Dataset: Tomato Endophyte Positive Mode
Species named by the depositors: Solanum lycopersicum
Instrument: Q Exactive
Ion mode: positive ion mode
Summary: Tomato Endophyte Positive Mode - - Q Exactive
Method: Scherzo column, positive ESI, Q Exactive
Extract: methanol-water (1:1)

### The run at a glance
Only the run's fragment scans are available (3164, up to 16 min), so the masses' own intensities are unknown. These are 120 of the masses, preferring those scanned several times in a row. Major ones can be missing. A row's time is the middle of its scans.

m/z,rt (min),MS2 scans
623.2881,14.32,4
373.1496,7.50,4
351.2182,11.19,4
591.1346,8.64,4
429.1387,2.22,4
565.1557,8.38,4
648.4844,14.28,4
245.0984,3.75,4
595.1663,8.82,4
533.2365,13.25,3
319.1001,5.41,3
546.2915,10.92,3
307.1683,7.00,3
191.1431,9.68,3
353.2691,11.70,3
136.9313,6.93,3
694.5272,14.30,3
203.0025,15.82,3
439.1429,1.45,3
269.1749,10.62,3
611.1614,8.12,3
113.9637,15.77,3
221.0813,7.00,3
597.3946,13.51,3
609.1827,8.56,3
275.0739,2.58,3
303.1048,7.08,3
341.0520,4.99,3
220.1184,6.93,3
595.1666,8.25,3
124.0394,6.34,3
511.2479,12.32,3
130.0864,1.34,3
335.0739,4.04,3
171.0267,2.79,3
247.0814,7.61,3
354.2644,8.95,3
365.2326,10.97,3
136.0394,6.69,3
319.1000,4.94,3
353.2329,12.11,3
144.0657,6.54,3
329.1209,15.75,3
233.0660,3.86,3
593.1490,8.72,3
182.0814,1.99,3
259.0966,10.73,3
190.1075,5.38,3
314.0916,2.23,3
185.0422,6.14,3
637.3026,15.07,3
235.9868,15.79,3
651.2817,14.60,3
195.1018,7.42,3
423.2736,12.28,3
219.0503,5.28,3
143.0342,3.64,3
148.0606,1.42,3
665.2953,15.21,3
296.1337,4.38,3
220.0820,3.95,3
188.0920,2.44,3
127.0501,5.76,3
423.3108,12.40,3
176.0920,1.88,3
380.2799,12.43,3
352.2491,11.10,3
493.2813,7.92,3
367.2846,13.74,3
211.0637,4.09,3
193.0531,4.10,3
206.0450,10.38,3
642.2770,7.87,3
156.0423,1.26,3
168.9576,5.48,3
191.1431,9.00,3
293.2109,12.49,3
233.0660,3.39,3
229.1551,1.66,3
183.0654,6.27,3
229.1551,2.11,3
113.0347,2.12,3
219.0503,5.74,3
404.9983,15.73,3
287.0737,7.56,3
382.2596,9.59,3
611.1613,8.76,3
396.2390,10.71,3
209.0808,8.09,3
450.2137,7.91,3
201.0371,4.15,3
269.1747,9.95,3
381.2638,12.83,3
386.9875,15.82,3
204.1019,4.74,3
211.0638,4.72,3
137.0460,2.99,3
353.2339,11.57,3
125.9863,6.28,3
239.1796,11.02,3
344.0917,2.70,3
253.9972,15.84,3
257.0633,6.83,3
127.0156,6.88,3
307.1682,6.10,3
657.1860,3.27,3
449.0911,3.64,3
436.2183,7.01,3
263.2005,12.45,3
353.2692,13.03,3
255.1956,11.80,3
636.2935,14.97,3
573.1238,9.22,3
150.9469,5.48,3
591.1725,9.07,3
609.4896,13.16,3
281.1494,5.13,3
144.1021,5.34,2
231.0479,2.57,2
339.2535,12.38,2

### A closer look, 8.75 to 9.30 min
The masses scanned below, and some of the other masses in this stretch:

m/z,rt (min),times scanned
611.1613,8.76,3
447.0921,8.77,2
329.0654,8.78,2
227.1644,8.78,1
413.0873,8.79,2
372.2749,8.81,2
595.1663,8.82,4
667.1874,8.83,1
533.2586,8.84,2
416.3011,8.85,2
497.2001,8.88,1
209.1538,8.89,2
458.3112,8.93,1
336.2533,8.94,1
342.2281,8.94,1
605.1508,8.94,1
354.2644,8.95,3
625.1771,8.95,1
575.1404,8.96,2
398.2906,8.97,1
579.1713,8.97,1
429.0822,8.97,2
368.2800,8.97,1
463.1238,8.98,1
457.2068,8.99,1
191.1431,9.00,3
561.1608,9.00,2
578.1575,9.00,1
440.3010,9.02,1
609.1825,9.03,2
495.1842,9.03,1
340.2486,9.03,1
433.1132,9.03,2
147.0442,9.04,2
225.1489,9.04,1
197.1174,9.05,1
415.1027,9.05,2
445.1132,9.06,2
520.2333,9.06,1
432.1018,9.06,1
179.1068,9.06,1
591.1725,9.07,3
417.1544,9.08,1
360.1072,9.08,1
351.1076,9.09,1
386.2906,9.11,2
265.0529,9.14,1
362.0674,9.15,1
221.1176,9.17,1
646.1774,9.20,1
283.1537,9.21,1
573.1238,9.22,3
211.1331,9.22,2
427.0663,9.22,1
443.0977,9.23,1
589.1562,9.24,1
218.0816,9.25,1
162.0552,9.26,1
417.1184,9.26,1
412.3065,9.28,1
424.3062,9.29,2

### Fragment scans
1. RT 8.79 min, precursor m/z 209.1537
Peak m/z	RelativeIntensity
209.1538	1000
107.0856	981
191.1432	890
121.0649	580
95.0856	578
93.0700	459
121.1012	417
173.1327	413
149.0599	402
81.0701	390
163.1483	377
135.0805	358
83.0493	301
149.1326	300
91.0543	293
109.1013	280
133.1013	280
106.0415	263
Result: Composition C13H21O2+; not identified further. Confidence 1.00.
Peak assignments:
209.1538 C13H21O2+ precursor
191.1432 C13H19O+ (loss of H2O)
173.1327 C13H17+ (loss of 2 H2O)
163.1483 C12H19+ (loss of CH2O2)
149.1326 C11H17+ (loss of C2H4O2)
135.0805 C9H11O+ (loss of C4H10O)
133.1013 C10H13+ (loss of C3H8O2)
121.1012 C9H13+ (loss of C4H8O2)
121.0649 C8H9O+ (loss of C5H12O)
109.1013 C8H13+
107.0856 C8H11+
106.0415 C7H6O+•
95.0856 C7H11+
93.0700 C7H9+
91.0543 C7H7+
83.0493 C5H7O+
81.0701 C6H9+

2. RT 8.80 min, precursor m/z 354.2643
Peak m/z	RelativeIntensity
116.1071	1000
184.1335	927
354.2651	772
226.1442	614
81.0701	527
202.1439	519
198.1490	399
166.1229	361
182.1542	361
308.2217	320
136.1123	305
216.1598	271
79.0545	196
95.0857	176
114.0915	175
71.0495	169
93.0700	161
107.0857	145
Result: Composition C20H36NO4+; not identified further. Confidence 0.99.
Peak assignments:
354.2651 C20H36NO4+ precursor
308.2217 C18H30NO3+ (loss of C2H6O)
226.1442 C12H20NO3+
216.1598 C11H22NO3+
202.1439 C10H20NO3+
198.1490 C11H20NO2+
184.1335 C10H18NO2+
182.1542 C11H20NO+
166.1229 C10H16NO+
136.1123 C9H14N+
116.1071 C6H14NO+
114.0915 C6H12NO+
107.0857 C8H11+
95.0857 C7H11+
93.0700 C7H9+
81.0701 C6H9+
79.0545 C6H7+
71.0495 C4H7O+

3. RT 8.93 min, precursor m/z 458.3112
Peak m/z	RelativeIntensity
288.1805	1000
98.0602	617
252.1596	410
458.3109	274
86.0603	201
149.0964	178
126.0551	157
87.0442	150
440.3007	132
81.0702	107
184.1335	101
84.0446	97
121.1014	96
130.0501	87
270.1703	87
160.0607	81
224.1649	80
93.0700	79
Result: Composition C24H44NO7+; not identified further. Confidence 0.95.
Peak assignments:
458.3109 C24H44NO7+ precursor
440.3007 C24H42NO6+ (loss of H2O)
288.1805 C14H26NO5+
270.1703 C14H24NO4+
252.1596 C14H22NO3+
224.1649 C13H22NO2+
184.1335 C10H18NO2+
160.0607 C6H10NO4+
149.0964 C10H13O+
130.0501 C5H8NO3+
126.0551 C6H8NO2+
121.1014 C9H13+
98.0602 C5H8NO+
93.0700 C7H9+
87.0442 C4H7O2+
86.0603 C4H8NO+
84.0446 C4H6NO+
81.0702 C6H9+

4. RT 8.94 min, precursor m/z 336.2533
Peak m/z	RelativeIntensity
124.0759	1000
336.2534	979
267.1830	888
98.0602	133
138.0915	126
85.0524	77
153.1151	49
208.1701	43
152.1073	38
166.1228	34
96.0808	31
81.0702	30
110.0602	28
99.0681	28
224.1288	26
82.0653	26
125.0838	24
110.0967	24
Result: Composition C20H34NO3+; not identified further. Confidence 1.00.
Peak assignments:
336.2534 C20H34NO3+ precursor
267.1830 C15H25NO3+•
208.1701 C13H22NO+
138.0915 C8H12NO+
124.0759 C7H10NO+
98.0602 C5H8NO+

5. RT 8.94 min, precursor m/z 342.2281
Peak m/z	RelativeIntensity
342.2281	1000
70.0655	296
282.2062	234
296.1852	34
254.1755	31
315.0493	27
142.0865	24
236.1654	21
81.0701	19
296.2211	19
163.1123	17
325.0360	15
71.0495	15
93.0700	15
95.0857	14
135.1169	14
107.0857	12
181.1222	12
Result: C18H32NO5+; most likely C18H31NO5 as [M+H]+. No structure assigned. Confidence 0.82.
Peak assignments:
342.2281 C18H32NO5+ precursor
296.2211 C17H30NO3+ (loss of CH2O2)
296.1852 C16H26NO4+ (loss of C2H6O)
282.2062 C16H28NO3+ (loss of C2H4O2)
254.1755 C14H24NO3+ (loss of C4H8O2)
236.1654 C14H22NO2+
181.1222 C11H17O2+
163.1123 C11H15O+
142.0865 C7H12NO2+
135.1169 C10H15+
107.0857 C8H11+
95.0857 C7H11+
93.0700 C7H9+
81.0701 C6H9+
71.0495 C4H7O+
70.0655 C4H8N+

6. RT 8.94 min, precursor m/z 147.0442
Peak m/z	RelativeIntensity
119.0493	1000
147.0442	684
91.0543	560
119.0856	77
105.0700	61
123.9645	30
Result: Composition C9H7O2+; not identified further. Possibly formed in the source. Confidence 1.00.
Peak assignments:
147.0442 C9H7O2+ precursor
119.0493 C8H7O+ (loss of CO)
91.0543 C7H7+ (loss of C2O2)

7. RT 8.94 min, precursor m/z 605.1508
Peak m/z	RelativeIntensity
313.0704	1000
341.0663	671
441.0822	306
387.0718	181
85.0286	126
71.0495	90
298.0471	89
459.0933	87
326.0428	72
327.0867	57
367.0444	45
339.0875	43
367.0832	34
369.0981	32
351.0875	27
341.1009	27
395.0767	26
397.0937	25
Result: C28H29O15+; most likely C28H28O15 as [M+H]+. No structure assigned. Confidence 0.85.
Peak assignments:
459.0933 C22H19O11+
441.0822 C22H17O10+
387.0718 C19H15O9+
367.0444 C19H11O8+
341.0663 C18H13O7+
339.0875 C19H15O6+
327.0867 C18H15O6+
313.0704 C17H13O6+
85.0286 C4H5O2+
71.0495 C4H7O+

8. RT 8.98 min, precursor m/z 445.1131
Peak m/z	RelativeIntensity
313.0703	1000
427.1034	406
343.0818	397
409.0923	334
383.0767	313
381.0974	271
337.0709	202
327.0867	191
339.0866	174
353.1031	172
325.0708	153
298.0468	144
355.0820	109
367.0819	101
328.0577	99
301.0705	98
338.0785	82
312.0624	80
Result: C22H21O10+; most likely C22H20O10 as [M+H]+. No structure assigned. Confidence 0.74. Class: Flavonoids.
Peak assignments:
427.1034 C22H19O9+ (loss of H2O)
409.0923 C22H17O8+ (loss of 2 H2O)
383.0767 C20H15O8+ (loss of C2H6O2)
381.0974 C21H17O7+ (loss of CH2O2 + H2O)
367.0819 C20H15O7+ (loss of C2H6O3)
355.0820 C19H15O7+ (loss of C3H6O3)
353.1031 C20H17O6+ (loss of C2H4O4)
343.0818 C18H15O7+
339.0866 C19H15O6+
337.0709 C19H13O6+
327.0867 C18H15O6+
325.0708 C18H13O6+
313.0703 C17H13O6+
301.0705 C16H13O6+
298.0468 C16H10O6+•

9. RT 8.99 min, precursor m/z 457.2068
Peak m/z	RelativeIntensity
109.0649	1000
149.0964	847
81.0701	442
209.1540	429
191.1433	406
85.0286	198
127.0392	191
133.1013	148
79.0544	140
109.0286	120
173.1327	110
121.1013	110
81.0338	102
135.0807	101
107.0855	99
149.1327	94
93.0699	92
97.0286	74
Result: C22H33O10+; most likely C22H32O10 as [M+H]+. No structure assigned. Confidence 0.89.
Chance of each structure for C22H32O10 [M+H]+:
8% CC1=CC(=O)CC(C)(C)C1C=CC(C)OC1OC(COC(=O)CC(=O)O)C(O)C(O)C1O (in silico)
4% CC(=O)C=CC1=C(C)CC(OC2OC(COC(=O)CC(=O)O)C(O)C(O)C2O)CC1(C)C (in silico)
88% not listed
Peak assignments:
209.1540 C13H21O2+
191.1433 C13H19O+
173.1327 C13H17+
149.1327 C11H17+
149.0964 C10H13O+
135.0807 C9H11O+
133.1013 C10H13+
127.0392 C6H7O3+
121.1013 C9H13+
109.0649 C7H9O+
109.0286 C6H5O2+
107.0855 C8H11+
97.0286 C5H5O2+
93.0699 C7H9+
85.0286 C4H5O2+
81.0701 C6H9+
81.0338 C5H5O+
79.0544 C6H7+

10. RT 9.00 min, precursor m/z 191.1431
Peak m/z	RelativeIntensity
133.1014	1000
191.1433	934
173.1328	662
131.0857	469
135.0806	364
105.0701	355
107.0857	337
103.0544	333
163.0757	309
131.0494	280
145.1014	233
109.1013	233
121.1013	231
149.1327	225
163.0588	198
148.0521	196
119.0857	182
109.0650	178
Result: Composition C13H19O+; not identified further. Confidence 1.00.
Peak assignments:
191.1433 C13H19O+ precursor
173.1328 C13H17+ (loss of H2O)
149.1327 C11H17+ (loss of C2H2O)
145.1014 C11H13+ (loss of C2H6O)
135.0806 C9H11O+ (loss of C4H8)
133.1014 C10H13+ (loss of C3H6O)
131.0857 C10H11+ (loss of C3H8O)
121.1013 C9H13+ (loss of C4H6O)
119.0857 C9H11+ (loss of C4H8O)
109.1013 C8H13+ (loss of C5H6O)
109.0650 C7H9O+ (loss of C6H10)
107.0857 C8H11+ (loss of C5H8O)
105.0701 C8H9+ (loss of C5H10O)
103.0544 C8H7+ (loss of C5H12O)

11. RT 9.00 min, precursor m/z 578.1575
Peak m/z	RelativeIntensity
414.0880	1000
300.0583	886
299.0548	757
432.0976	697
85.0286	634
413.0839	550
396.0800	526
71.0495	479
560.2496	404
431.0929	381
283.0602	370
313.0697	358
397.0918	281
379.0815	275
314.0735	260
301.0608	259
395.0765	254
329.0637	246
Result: By mass alone: 85.0286 C4H5O2+, 71.0495 C4H7O+.

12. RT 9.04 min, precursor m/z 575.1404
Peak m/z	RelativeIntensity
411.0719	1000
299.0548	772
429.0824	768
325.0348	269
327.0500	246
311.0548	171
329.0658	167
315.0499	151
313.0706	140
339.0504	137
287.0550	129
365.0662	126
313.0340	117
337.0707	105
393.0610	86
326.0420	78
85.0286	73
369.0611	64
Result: C27H27O14+; most likely C27H26O14 as [M+H]+. No structure assigned. Confidence 0.98.
Peak assignments:
429.0824 C21H17O10+
411.0719 C21H15O9+
393.0610 C21H13O8+
369.0611 C19H13O8+
365.0662 C20H13O7+
339.0504 C18H11O7+
337.0707 C19H13O6+
329.0658 C17H13O7+
327.0500 C17H11O7+
325.0348 C17H9O7+
315.0499 C16H11O7+
313.0706 C17H13O6+
313.0340 C16H9O7+
311.0548 C17H11O6+
299.0548 C16H11O6+
287.0550 C15H11O6+
85.0286 C4H5O2+

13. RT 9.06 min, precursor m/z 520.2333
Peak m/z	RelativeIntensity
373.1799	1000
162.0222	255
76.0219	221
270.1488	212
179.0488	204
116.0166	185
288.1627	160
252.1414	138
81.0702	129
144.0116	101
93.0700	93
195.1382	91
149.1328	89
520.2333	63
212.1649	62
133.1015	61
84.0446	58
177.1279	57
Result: C22H38N3O9S+; most likely C22H37N3O9S as [M+H]+. No structure assigned. Confidence 0.90.
Peak assignments:
520.2333 C22H38N3O9S+ precursor
373.1799 C17H29N2O5S+
288.1627 C14H26NO3S+
252.1414 C14H22NOS+
212.1649 C12H22NO2+
195.1382 C12H19O2+
177.1279 C12H17O+
162.0222 C5H8NO3S+
149.1328 C11H17+
144.0116 C5H6NO2S+
133.1015 C10H13+
116.0166 C4H6NOS+
93.0700 C7H9+
84.0446 C4H6NO+
81.0702 C6H9+
76.0219 C2H6NS+

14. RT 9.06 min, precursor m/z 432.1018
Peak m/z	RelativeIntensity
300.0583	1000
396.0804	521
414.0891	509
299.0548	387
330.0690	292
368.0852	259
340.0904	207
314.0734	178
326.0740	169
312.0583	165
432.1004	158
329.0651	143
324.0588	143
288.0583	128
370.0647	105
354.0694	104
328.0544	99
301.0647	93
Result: Precursor loses 2 H2O to 396.0804, CH2O2 + H2O to 368.0852.

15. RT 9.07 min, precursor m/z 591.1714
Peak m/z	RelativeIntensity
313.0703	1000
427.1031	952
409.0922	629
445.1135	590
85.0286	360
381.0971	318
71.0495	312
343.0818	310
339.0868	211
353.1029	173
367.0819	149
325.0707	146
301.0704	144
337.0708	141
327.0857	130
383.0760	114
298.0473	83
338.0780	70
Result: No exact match. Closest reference: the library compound, CC1OC(c2c(O)cc3oc(-c4ccc(O)cc4)cc(=O)c3c2O)C(OC2OC(C)C(O)C(O)C2O)C(O)C1=O ([M+H]+ 561.1603), shifted by +30.0106 (+CH2O). So [M+H]+ of C28H30O14. The formula is firmer than the structure.
Peak assignments:
445.1135 C22H21O10+
427.1031 C22H19O9+
409.0922 C22H17O8+
383.0760 C20H15O8+
381.0971 C21H17O7+
353.1029 C20H17O6+
343.0818 C18H15O7+
339.0868 C19H15O6+
337.0708 C19H13O6+
327.0857 C18H15O6+
325.0707 C18H13O6+
313.0703 C17H13O6+
301.0704 C16H13O6+
85.0286 C4H5O2+
71.0495 C4H7O+

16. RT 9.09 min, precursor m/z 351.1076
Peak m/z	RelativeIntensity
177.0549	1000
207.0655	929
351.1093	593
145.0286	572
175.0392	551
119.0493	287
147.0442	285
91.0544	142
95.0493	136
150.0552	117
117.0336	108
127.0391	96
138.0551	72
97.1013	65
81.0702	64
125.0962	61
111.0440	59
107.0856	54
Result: Composition C17H19O8+; not identified further. Confidence 0.93.
Peak assignments:
351.1093 C17H19O8+ precursor
207.0655 C11H11O4+
177.0549 C10H9O3+
175.0392 C10H7O3+
147.0442 C9H7O2+
145.0286 C9H5O2+
127.0391 C6H7O3+
125.0962 C8H13O+
119.0493 C8H7O+
117.0336 C8H5O+
111.0440 C6H7O2+
107.0856 C8H11+
97.1013 C7H13+
95.0493 C6H7O+
91.0544 C7H7+
81.0702 C6H9+

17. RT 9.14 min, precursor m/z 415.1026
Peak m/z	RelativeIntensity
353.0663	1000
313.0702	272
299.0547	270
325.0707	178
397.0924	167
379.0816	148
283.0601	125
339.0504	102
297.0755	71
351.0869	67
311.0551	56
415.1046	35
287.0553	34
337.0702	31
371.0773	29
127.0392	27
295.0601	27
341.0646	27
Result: Composition C21H19O9+; not identified further. Confidence 1.00.
Peak assignments:
415.1046 C21H19O9+ precursor
397.0924 C21H17O8+ (loss of H2O)
379.0816 C21H15O7+ (loss of 2 H2O)
353.0663 C19H13O7+ (loss of C2H6O2)
351.0869 C20H15O6+ (loss of CH2O2 + H2O)
339.0504 C18H11O7+ (loss of C3H8O2)
325.0707 C18H13O6+ (loss of C3H6O3)
313.0702 C17H13O6+
311.0551 C17H11O6+
299.0547 C16H11O6+
297.0755 C17H13O5+
283.0601 C16H11O5+

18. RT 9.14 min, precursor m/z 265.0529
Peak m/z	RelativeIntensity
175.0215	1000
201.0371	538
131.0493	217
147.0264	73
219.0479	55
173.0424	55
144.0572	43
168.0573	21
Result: C13H13O4S+; most likely C13H12O4S as [M+H]+. No structure assigned. Confidence 1.00. Class: Naphthalenes.
Peak assignments:
219.0479 C12H11O2S+ (loss of CH2O2)
201.0371 C12H9OS+ (loss of CH2O2 + H2O)
175.0215 C10H7OS+ (loss of C3H6O3)
173.0424 C11H9S+ (loss of C2H4O4)
147.0264 C9H7S+
131.0493 C9H7O+

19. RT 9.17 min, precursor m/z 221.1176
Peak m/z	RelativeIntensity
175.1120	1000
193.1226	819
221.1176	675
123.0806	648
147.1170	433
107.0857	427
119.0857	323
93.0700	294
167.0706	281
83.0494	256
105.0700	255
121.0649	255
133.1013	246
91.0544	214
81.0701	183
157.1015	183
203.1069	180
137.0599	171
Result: Composition C13H17O3+; not identified further. Confidence 1.00.
Peak assignments:
221.1176 C13H17O3+ precursor
203.1069 C13H15O2+ (loss of H2O)
193.1226 C12H17O2+ (loss of CO)
175.1120 C12H15O+ (loss of CH2O2)
167.0706 C9H11O3+ (loss of C4H6)
157.1015 C12H13+ (loss of CH2O2 + H2O)
147.1170 C11H15+ (loss of C2H2O3)
137.0599 C8H9O2+ (loss of C5H8O)
133.1013 C10H13+ (loss of C3H4O3)
123.0806 C8H11O+ (loss of C5H6O2)
121.0649 C8H9O+
119.0857 C9H11+
107.0857 C8H11+
105.0700 C8H9+
93.0700 C7H9+
91.0544 C7H7+
83.0494 C5H7O+
81.0701 C6H9+

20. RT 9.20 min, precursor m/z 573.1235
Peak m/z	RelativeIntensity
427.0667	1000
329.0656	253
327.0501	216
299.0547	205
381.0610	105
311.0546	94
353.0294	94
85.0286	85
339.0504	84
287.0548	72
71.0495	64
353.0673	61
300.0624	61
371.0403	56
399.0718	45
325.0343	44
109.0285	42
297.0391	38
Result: C27H25O14+; most likely C27H24O14 as [M+H]+. No structure assigned. Confidence 0.96.
Peak assignments:
427.0667 C21H15O10+
399.0718 C20H15O9+
381.0610 C20H13O8+
371.0403 C18H11O9+
353.0673 C19H13O7+
339.0504 C18H11O7+
329.0656 C17H13O7+
327.0501 C17H11O7+
325.0343 C17H9O7+
311.0546 C17H11O6+
299.0547 C16H11O6+
287.0548 C15H11O6+
109.0285 C6H5O2+
85.0286 C4H5O2+
71.0495 C4H7O+

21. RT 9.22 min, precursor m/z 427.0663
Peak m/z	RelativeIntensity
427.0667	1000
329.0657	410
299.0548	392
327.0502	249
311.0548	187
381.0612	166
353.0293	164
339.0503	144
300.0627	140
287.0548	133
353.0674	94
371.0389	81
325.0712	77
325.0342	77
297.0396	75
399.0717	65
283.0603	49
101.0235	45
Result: Composition C21H15O10+; not identified further. Confidence 1.00.
Peak assignments:
427.0667 C21H15O10+ precursor
399.0717 C20H15O9+ (loss of CO)
381.0612 C20H13O8+ (loss of CH2O2)
371.0389 C18H11O9+ (loss of C3H4O)
353.0674 C19H13O7+ (loss of C2H2O3)
339.0503 C18H11O7+ (loss of C3H4O3)
329.0657 C17H13O7+ (loss of C4H2O3)
327.0502 C17H11O7+
325.0712 C18H13O6+
325.0342 C17H9O7+
311.0548 C17H11O6+
300.0627 C16H12O6+•
299.0548 C16H11O6+
297.0396 C16H9O6+
287.0548 C15H11O6+
283.0603 C16H11O5+
101.0235 C4H5O3+

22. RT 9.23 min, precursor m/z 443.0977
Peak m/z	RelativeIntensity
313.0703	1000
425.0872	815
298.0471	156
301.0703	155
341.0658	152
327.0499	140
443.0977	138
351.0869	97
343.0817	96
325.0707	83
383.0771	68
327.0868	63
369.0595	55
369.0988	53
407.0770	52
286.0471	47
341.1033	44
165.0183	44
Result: Composition C22H19O10+; not identified further. Confidence 1.00.
Peak assignments:
443.0977 C22H19O10+ precursor
425.0872 C22H17O9+ (loss of H2O)
407.0770 C22H15O8+ (loss of 2 H2O)
383.0771 C20H15O8+ (loss of C2H4O2)
369.0988 C20H17O7+ (loss of C2H2O3)
369.0595 C19H13O8+ (loss of C3H6O2)
351.0869 C20H15O6+ (loss of C2H4O4)
343.0817 C18H15O7+
341.1033 C19H17O6+
341.0658 C18H13O7+
327.0868 C18H15O6+
327.0499 C17H11O7+
325.0707 C18H13O6+
313.0703 C17H13O6+
301.0703 C16H13O6+
298.0471 C16H10O6+•
165.0183 C8H5O4+

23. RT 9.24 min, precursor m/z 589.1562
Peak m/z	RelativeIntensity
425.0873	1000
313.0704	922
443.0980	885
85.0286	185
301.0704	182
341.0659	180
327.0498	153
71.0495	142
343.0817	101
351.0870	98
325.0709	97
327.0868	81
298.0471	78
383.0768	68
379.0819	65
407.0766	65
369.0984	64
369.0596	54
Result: C28H29O14+; most likely C28H28O14 as [M+H]+. No structure assigned. Confidence 0.76.
Peak assignments:
443.0980 C22H19O10+
425.0873 C22H17O9+
407.0766 C22H15O8+
383.0768 C20H15O8+
379.0819 C21H15O7+
369.0984 C20H17O7+
369.0596 C19H13O8+
351.0870 C20H15O6+
343.0817 C18H15O7+
341.0659 C18H13O7+
327.0868 C18H15O6+
327.0498 C17H11O7+
325.0709 C18H13O6+
313.0704 C17H13O6+
301.0704 C16H13O6+
85.0286 C4H5O2+
71.0495 C4H7O+

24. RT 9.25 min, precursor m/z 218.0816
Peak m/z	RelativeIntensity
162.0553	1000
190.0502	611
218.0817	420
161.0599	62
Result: C12H12NO3+; most likely C12H11NO3 as [M+H]+. No structure assigned. Confidence 0.99.
Chance of each structure for C12H11NO3 [M+H]+:
13% ethyl 4-oxo-1H-quinoline-2-carboxylate, CCOC(=O)c1cc(=O)c2ccccc2[nH]1
87% not listed
Peak assignments:
218.0817 C12H12NO3+ precursor
190.0502 C10H8NO3+ (loss of C2H4)
162.0553 C9H8NO2+ (loss of C3H4O)
161.0599 C10H9O2+ (loss of C2H3NO)

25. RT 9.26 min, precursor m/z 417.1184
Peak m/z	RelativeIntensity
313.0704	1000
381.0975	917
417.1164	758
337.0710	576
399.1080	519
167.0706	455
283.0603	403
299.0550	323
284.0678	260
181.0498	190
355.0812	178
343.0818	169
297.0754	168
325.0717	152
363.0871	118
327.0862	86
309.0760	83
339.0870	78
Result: Composition C21H21O9+; not identified further. Confidence 1.00. Class: Flavonoids.
Peak assignments:
417.1164 C21H21O9+ precursor
399.1080 C21H19O8+ (loss of H2O)
381.0975 C21H17O7+ (loss of 2 H2O)
363.0871 C21H15O6+ (loss of 3 H2O)
355.0812 C19H15O7+ (loss of C2H6O2)
343.0818 C18H15O7+ (loss of C3H6O2)
339.0870 C19H15O6+ (loss of C2H6O3)
337.0710 C19H13O6+
327.0862 C18H15O6+ (loss of C3H6O3)
325.0717 C18H13O6+ (loss of C3H8O3)
313.0704 C17H13O6+
309.0760 C18H13O5+
299.0550 C16H11O6+
297.0754 C17H13O5+
284.0678 C16H12O5+•
283.0603 C16H11O5+
181.0498 C9H9O4+
167.0706 C9H11O3+

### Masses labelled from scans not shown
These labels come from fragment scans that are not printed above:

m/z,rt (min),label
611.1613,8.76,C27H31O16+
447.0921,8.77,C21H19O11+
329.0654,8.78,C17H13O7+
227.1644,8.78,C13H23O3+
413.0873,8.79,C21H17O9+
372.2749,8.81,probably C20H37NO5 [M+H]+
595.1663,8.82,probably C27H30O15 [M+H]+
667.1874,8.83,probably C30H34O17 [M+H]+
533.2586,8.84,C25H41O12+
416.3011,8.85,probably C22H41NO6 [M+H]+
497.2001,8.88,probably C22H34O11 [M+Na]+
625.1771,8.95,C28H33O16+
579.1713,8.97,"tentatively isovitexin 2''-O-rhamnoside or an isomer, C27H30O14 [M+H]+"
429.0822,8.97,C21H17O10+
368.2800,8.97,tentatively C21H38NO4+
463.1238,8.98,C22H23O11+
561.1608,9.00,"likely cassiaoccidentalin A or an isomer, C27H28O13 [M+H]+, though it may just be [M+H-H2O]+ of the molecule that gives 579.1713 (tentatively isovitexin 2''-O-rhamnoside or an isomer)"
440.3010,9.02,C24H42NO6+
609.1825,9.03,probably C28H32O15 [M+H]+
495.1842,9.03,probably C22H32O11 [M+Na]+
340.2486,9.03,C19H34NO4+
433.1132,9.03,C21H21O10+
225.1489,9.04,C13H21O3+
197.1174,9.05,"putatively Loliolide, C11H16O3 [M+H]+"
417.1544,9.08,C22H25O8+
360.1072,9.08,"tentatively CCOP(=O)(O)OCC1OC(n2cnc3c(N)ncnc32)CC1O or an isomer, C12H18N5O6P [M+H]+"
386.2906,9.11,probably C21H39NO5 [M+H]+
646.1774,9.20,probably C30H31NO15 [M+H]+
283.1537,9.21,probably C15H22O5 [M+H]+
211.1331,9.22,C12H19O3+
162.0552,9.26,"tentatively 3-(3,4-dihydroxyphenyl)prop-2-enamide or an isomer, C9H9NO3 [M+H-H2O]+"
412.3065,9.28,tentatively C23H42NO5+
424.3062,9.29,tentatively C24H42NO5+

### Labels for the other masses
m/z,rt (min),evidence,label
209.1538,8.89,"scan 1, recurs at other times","C13H21O2+ (perhaps background, or a peak's tail)"
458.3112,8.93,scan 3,C24H44NO7+
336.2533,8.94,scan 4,C20H34NO3+
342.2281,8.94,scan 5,probably C18H31NO5 [M+H]+
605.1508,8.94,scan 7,probably C28H28O15 [M+H]+
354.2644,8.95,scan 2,C20H36NO4+
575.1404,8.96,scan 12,probably C27H26O14 [M+H]+
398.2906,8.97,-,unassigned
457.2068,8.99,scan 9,probably C22H32O10 [M+H]+
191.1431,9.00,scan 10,C13H19O+
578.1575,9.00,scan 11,unassigned
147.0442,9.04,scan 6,C9H7O2+
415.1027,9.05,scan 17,C21H19O9+
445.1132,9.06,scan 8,probably C22H20O10 [M+H]+
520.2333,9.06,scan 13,probably C22H37N3O9S [M+H]+
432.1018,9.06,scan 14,unassigned
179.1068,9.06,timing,probably [M+H-H2O]+ of the molecule that gives 197.1174 (putatively Loliolide)
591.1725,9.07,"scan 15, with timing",probably [M+H-H2O]+ of the molecule that gives 609.1825 (C28H32O15)
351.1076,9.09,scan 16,C17H19O8+
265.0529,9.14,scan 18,probably C13H12O4S [M+H]+
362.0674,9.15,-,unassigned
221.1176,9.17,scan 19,C13H17O3+
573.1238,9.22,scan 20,probably C27H24O14 [M+H]+
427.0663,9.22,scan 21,C21H15O10+
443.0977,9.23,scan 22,C22H19O10+
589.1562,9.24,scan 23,probably C28H28O14 [M+H]+
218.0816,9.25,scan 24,probably C12H11NO3 [M+H]+
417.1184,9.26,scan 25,C21H21O9+

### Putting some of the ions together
- At 9.03 min, 2 masses probably come from one molecule, C28H32O15: 609.1825 [M+H]+ and 591.1725 [M+H-H2O]+.
- At 9.05 min, 2 masses probably come from one molecule, putatively Loliolide (C11H16O3): 197.1174 [M+H]+ and 179.1068 [M+H-H2O]+.